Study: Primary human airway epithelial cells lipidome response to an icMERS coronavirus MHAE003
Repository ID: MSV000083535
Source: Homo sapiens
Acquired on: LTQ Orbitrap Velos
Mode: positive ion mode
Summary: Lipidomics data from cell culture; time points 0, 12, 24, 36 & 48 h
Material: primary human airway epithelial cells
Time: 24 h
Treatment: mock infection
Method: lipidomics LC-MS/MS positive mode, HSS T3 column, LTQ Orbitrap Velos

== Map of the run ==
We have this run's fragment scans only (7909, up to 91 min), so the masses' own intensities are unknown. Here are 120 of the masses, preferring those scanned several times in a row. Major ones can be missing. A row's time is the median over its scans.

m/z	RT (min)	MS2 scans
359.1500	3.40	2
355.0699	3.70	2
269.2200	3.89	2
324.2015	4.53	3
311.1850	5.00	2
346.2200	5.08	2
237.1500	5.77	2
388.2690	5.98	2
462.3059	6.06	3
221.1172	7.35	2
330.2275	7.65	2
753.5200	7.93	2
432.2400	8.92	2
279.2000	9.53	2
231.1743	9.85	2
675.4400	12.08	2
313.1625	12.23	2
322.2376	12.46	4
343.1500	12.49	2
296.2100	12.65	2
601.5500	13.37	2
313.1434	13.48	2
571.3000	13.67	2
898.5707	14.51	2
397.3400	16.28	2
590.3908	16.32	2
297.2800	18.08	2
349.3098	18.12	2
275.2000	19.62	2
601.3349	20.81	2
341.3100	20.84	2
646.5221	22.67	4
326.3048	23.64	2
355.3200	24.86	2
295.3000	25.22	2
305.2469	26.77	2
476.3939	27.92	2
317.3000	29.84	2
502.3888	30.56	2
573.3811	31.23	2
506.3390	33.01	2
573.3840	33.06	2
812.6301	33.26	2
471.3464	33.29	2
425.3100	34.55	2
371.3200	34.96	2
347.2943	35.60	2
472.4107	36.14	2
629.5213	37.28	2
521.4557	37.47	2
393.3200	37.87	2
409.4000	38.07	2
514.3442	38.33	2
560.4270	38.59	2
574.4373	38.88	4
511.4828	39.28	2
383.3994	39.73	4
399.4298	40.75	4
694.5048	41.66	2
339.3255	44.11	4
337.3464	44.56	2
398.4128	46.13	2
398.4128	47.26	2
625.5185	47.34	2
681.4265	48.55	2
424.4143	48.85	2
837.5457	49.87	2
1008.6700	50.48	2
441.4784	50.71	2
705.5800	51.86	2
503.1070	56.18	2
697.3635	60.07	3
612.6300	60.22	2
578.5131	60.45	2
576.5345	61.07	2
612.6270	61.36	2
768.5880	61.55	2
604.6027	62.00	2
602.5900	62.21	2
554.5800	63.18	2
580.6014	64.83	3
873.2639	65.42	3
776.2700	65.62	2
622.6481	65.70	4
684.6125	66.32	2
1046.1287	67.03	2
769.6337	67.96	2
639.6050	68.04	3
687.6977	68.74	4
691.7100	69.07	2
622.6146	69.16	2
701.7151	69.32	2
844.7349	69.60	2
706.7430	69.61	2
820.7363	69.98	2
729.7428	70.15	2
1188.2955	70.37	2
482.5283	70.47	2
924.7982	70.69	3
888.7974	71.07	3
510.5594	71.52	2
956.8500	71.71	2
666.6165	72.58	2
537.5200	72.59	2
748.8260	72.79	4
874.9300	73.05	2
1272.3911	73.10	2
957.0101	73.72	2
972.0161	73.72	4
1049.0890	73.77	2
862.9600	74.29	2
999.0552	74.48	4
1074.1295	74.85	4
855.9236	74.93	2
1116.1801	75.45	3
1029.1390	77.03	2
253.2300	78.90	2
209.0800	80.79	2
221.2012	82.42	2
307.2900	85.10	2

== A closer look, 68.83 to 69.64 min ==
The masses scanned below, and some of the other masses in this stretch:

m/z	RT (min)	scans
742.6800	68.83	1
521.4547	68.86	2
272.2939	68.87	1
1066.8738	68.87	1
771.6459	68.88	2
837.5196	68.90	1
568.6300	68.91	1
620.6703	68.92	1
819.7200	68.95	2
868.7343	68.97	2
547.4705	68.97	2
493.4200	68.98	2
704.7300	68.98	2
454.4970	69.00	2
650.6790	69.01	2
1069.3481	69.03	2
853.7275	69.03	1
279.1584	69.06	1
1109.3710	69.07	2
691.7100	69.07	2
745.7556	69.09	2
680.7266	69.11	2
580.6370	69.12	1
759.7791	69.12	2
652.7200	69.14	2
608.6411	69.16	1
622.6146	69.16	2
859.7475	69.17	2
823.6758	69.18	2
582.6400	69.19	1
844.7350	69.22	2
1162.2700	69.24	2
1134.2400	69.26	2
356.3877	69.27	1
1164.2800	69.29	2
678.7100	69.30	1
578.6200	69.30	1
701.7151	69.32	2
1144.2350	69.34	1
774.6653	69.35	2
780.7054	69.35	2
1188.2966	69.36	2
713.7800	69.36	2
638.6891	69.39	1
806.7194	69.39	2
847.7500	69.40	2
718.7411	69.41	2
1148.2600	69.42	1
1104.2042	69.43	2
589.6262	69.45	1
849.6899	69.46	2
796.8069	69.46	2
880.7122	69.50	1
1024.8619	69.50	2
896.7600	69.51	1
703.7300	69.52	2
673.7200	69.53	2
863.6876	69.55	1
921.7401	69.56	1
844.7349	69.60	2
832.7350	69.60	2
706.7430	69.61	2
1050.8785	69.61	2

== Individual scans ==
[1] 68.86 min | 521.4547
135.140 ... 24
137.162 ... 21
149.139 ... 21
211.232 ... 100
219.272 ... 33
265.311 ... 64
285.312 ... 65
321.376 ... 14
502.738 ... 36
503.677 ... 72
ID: Ion formula C33H61O4+; adduct and structure open. This scan alone may not settle the call.

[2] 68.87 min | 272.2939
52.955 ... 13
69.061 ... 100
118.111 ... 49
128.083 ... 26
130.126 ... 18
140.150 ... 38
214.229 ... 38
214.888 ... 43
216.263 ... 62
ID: Tentative composition C17H38NO+. Some main peaks are unassigned, so the spectrum may be mixed.

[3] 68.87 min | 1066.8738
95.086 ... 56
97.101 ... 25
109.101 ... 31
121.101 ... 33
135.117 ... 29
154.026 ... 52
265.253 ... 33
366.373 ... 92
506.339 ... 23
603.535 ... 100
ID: Small ions: 135.117 C10H15+, 121.101 C9H13+, 109.101 C8H13+, 97.101 C7H13+, 95.086 C7H11+.

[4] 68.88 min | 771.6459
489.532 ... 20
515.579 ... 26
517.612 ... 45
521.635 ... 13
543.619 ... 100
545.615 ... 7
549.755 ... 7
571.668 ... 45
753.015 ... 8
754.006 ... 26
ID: Ion formula C47H88NaO6+; adduct and structure open. This scan alone may not settle the call.

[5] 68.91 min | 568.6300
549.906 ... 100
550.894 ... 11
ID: Reads as inorganic or metal-containing ion. Confidence 0.80.

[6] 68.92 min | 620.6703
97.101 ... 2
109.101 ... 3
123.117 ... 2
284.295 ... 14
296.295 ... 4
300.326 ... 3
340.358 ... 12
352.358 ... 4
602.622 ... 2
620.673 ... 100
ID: Likely formula C42H85NO ([M+H]+, ion C42H86NO+). Confidence 0.81.
Ranked candidates for C42H85NO [M+H]+:
  N-icosyldocosanamide, CCCCCCCCCCCCCCCCCCCCCC(=O)NCCCCCCCCCCCCCCCCCCCC: 0.11
  N-tetracosyloctadecanamide, CCCCCCCCCCCCCCCCCCCCCCCCNC(=O)CCCCCCCCCCCCCCCCC: 0.11
  not listed: 0.78
Peak assignments:
  97.101 C7H13+
  109.101 C8H13+
  123.117 C9H15+
  284.295 C18H38NO+
  296.295 C19H38NO+
  300.326 C19H42NO+
  340.358 C22H46NO+
  352.358 C23H46NO+
  620.673 C42H86NO+ (precursor)

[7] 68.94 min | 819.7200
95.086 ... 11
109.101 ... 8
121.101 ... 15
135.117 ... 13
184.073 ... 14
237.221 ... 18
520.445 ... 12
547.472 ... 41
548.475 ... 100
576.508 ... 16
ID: Small ions: 135.117 C10H15+, 121.101 C9H13+, 109.101 C8H13+, 95.086 C7H11+. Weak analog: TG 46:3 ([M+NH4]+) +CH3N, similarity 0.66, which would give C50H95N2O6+.

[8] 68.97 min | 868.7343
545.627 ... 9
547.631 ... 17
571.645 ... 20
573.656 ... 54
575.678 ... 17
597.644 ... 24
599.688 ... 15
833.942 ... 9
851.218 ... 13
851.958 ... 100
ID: Tentative composition C55H98NO6+.

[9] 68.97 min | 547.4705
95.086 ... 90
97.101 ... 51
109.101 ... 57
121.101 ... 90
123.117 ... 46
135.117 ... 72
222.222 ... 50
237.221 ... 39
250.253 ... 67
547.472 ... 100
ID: Likely formula C35H64O5 ([M+H-H2O]+, ion C35H63O4+). Confidence 0.89. Class: Glycerolipids.
Peak assignments:
  95.086 C7H11+
  97.101 C7H13+
  109.101 C8H13+
  121.101 C9H13+
  123.117 C9H15+
  135.117 C10H15+
  237.221 C16H29O+
  547.472 C35H63O4+ (precursor)

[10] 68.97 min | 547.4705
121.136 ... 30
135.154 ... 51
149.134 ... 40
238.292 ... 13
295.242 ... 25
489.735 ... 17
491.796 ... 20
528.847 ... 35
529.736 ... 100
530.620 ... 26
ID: Ion formula C35H63O4+; adduct and structure open. This scan alone may not settle the call.

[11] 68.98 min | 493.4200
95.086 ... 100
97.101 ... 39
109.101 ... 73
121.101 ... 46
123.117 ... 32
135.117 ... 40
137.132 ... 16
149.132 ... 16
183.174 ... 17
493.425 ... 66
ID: Small ions: 149.132 C11H17+, 137.132 C10H17+, 135.117 C10H15+, 123.117 C9H15+, 121.101 C9H13+, 109.101 C8H13+, 97.101 C7H13+, 95.086 C7H11+.

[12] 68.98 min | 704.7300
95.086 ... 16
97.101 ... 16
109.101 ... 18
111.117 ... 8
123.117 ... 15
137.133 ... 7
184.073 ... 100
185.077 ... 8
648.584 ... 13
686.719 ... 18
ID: Precursor loses H2O to 686.719. Small ions: 137.133 C10H17+, 123.117 C9H15+, 111.117 C8H15+, 109.101 C8H13+, 97.101 C7H13+, 95.086 C7H11+.

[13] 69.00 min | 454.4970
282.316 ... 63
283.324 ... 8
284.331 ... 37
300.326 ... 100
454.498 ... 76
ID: Likely formula C30H64NO ([M]+, ion C30H64NO+). Confidence 0.78.
Peak assignments:
  282.316 C19H40N+
  284.331 C19H42N+
  300.326 C19H42NO+
  454.498 C30H64NO+ (precursor)

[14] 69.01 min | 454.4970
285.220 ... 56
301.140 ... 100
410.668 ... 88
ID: Tentative composition C30H64NO+.

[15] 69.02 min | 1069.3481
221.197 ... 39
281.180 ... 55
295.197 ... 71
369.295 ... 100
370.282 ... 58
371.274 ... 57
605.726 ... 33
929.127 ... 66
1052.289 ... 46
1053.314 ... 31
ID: Reads as siloxane background ion. This scan alone may not settle the call. Confidence 0.93.

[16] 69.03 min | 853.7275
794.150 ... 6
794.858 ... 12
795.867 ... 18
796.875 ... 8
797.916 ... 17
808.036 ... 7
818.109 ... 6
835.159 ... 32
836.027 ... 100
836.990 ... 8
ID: Tentative composition C55H97O6+. This scan alone may not settle the call.

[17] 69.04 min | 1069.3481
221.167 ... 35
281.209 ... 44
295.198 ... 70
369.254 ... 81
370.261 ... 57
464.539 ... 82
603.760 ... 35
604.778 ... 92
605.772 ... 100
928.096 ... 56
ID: Reads as siloxane background ion. This scan alone may not settle the call. Confidence 0.93.

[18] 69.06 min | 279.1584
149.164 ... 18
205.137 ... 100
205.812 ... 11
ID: Tentative composition C16H23O4+. This scan alone may not settle the call. Some main peaks are unassigned, so the spectrum may be mixed.

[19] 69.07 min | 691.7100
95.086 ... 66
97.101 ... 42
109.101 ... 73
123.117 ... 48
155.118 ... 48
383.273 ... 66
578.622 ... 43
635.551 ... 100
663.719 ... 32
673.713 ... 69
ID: Precursor loses CO to 663.719. Small ions: 123.117 C9H15+, 109.101 C8H13+, 97.101 C7H13+, 95.086 C7H11+.

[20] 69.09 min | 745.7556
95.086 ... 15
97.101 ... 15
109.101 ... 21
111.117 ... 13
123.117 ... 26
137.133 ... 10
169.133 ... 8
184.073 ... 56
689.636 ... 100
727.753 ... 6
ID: Small ions: 137.133 C10H17+, 123.117 C9H15+, 111.117 C8H15+, 109.101 C8H13+, 97.101 C7H13+, 95.086 C7H11+.

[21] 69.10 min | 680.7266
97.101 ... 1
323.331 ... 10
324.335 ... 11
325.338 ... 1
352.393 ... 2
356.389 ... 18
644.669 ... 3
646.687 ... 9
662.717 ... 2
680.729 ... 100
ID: Reads as inorganic or metal-containing ion. This scan alone may not settle the call. Confidence 0.78.

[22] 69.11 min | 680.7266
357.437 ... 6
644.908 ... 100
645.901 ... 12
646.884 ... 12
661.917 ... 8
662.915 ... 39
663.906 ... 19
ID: Reads as inorganic or metal-containing ion. Confidence 0.80.

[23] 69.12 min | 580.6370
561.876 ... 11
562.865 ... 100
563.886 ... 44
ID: Tentative composition C39H82NO+.

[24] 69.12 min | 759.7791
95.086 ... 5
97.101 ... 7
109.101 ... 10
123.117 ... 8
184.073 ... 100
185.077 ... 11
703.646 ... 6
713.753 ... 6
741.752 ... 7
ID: Small ions: 123.117 C9H15+, 109.101 C8H13+, 97.101 C7H13+, 95.086 C7H11+.

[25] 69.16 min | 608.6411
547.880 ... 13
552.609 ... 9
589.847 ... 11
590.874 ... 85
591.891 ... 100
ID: Reads as inorganic or metal-containing ion. This scan alone may not settle the call. Confidence 0.66.

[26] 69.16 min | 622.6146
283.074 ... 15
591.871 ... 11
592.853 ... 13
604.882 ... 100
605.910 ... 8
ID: Tentative composition C40H80NO3+. This scan alone may not settle the call.

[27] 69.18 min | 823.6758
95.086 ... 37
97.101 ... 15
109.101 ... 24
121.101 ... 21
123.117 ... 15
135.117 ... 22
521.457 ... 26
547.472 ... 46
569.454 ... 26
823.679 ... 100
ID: Tentative composition C51H92NaO6+.
Peak assignments:
  95.086 C7H11+
  97.101 C7H13+
  109.101 C8H13+
  121.101 C9H13+
  123.117 C9H15+
  135.117 C10H15+
  823.679 C51H92NaO6+ (precursor)

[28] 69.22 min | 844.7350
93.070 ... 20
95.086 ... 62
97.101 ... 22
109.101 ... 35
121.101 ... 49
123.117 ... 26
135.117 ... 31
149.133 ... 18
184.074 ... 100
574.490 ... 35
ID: Small ions: 149.133 C11H17+, 135.117 C10H15+, 123.117 C9H15+, 121.101 C9H13+, 109.101 C8H13+, 97.101 C7H13+, 95.086 C7H11+, 93.070 C7H9+.

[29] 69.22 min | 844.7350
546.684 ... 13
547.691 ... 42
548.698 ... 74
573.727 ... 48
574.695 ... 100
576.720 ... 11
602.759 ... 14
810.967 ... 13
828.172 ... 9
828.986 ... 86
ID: Ion formula C53H98NO6+; adduct and structure open. This scan alone may not settle the call. Some main peaks are unassigned, so the spectrum may be mixed.

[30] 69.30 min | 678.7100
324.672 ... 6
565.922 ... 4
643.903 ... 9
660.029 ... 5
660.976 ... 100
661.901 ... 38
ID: Tentative composition C45H92NO2+. This scan alone may not settle the call.

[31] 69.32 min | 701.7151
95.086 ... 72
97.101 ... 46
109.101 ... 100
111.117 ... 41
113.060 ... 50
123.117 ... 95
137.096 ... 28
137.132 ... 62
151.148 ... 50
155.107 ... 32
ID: Precursor ion composition C48H93O2+; no structure assigned.
Peak assignments:
  95.086 C7H11+
  97.101 C7H13+
  109.101 C8H13+
  111.117 C8H15+
  113.060 C6H9O2+
  123.117 C9H15+
  137.096 C9H13O+
  137.132 C10H17+
  151.148 C11H19+
  155.107 C9H15O2+

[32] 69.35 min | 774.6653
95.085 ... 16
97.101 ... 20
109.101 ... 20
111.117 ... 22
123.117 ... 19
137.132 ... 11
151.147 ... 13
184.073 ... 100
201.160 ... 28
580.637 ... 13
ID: Small ions: 137.132 C10H17+, 123.117 C9H15+, 111.117 C8H15+, 109.101 C8H13+, 97.101 C7H13+, 95.085 C7H11+.

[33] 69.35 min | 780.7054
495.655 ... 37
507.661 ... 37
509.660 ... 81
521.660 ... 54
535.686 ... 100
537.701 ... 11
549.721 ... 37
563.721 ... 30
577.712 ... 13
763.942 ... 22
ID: Ion formula C48H94NO6+; adduct and structure open. This scan alone may not settle the call.

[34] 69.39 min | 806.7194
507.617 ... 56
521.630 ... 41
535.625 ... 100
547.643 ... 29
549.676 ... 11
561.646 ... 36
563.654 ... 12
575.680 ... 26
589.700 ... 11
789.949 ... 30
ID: Ion formula C50H96NO6+; adduct and structure open. This scan alone may not settle the call.

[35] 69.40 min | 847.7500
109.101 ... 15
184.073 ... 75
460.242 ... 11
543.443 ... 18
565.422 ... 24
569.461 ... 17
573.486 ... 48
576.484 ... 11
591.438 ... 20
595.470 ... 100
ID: Small ions: 109.101 C8H13+.

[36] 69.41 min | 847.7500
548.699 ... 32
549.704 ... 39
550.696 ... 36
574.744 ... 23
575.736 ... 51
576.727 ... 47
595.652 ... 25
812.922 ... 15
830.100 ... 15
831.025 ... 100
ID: Ion formula C52H99N2O6+; adduct and structure open. This ion alone may not settle the call.

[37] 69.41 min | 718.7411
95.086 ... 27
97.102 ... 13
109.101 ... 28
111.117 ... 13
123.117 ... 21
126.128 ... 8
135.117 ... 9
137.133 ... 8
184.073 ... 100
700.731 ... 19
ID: Precursor loses H2O to 700.731. Small ions: 137.133 C10H17+, 135.117 C10H15+, 126.128 C8H16N+, 123.117 C9H15+, 111.117 C8H15+, 109.101 C8H13+, 97.102 C7H13+, 95.086 C7H11+.

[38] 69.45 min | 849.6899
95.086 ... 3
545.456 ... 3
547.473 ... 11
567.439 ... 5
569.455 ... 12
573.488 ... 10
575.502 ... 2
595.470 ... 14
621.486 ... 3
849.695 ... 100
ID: Tentative composition C53H94NaO6+.
Peak assignments:
  95.086 C7H11+
  621.486 C39H66NaO4+
  849.695 C53H94NaO6+ (precursor)

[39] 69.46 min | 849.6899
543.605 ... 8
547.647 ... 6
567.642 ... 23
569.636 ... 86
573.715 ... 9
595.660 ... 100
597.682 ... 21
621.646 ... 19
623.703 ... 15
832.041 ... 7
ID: Tentative composition C53H94NaO6+. This scan alone may not settle the call.

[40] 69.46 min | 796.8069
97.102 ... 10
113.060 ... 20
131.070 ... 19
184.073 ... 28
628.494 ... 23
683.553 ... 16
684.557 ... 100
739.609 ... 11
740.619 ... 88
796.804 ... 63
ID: Small ions: 97.102 C7H13+.

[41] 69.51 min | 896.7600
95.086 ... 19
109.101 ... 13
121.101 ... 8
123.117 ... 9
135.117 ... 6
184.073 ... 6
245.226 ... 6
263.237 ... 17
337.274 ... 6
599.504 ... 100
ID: Tentative composition C57H102NO6+.
Peak assignments:
  95.086 C7H11+
  109.101 C8H13+
  121.101 C9H13+
  123.117 C9H15+
  135.117 C10H15+
  245.226 C18H29+
  263.237 C18H31O+
  337.274 C21H37O3+
  599.504 C39H67O4+

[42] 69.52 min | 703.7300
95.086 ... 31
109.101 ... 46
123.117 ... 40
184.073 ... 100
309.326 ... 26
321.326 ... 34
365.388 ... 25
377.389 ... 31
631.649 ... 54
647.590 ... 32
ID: Small ions: 123.117 C9H15+, 109.101 C8H13+, 95.086 C7H11+.

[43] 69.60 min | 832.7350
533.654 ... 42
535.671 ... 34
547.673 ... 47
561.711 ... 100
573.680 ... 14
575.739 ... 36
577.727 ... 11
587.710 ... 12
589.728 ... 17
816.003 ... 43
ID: Ion formula C52H98NO6+; adduct and structure open. This scan alone may not settle the call.

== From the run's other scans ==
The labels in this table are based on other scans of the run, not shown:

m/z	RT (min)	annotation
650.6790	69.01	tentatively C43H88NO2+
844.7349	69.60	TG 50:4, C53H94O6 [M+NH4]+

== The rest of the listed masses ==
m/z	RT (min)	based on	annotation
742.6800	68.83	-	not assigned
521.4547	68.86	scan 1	probably C33H61O4+
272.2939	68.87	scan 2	tentatively C17H38NO+ (the spectrum may be mixed)
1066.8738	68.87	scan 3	not assigned
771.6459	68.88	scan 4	probably C47H88NaO6+
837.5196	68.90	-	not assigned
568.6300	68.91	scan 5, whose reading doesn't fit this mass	not assigned
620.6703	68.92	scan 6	probably C42H85NO [M+H]+
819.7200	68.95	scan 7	not assigned
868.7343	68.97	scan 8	tentatively C55H98NO6+
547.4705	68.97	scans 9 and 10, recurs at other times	probably C35H64O5 [M+H-H2O]+ (perhaps background, or a peak's tail)
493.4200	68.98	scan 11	not assigned
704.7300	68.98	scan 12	not assigned
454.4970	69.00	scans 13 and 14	probably C30H64NO [M]+
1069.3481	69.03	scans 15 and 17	probably a siloxane background ion
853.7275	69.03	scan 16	tentatively C55H97O6+
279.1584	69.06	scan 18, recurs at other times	tentatively C16H23O4+ (the spectrum may be mixed) (perhaps background, or a peak's tail)
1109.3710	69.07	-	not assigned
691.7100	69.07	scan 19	not assigned
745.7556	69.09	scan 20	not assigned
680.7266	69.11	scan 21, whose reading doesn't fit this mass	not assigned
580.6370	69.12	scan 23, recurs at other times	tentatively C39H82NO+ (perhaps background, or a peak's tail)
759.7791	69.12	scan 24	not assigned
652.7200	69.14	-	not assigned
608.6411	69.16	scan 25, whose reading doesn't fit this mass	not assigned
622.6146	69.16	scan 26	tentatively C40H80NO3+
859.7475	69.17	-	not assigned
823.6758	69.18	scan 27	tentatively C51H92NaO6+
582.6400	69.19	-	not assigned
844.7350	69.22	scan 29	probably C53H98NO6+ (the spectrum may be mixed)
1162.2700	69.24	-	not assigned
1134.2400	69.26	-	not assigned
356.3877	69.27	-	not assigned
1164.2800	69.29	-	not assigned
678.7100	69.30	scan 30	tentatively C45H92NO2+
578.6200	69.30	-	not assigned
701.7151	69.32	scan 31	C48H93O2+
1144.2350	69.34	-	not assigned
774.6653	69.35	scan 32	not assigned
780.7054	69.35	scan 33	probably C48H94NO6+
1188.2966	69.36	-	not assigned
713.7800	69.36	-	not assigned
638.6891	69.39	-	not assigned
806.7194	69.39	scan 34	probably C50H96NO6+
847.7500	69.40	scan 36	probably C52H99N2O6+
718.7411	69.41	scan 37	not assigned
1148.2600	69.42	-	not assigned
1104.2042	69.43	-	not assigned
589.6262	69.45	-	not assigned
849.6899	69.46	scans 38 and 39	tentatively C53H94NaO6+
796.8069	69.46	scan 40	not assigned
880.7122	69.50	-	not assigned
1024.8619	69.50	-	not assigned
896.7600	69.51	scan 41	tentatively C57H102NO6+
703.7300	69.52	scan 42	not assigned
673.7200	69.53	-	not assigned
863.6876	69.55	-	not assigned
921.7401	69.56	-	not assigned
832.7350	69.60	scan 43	probably C52H98NO6+
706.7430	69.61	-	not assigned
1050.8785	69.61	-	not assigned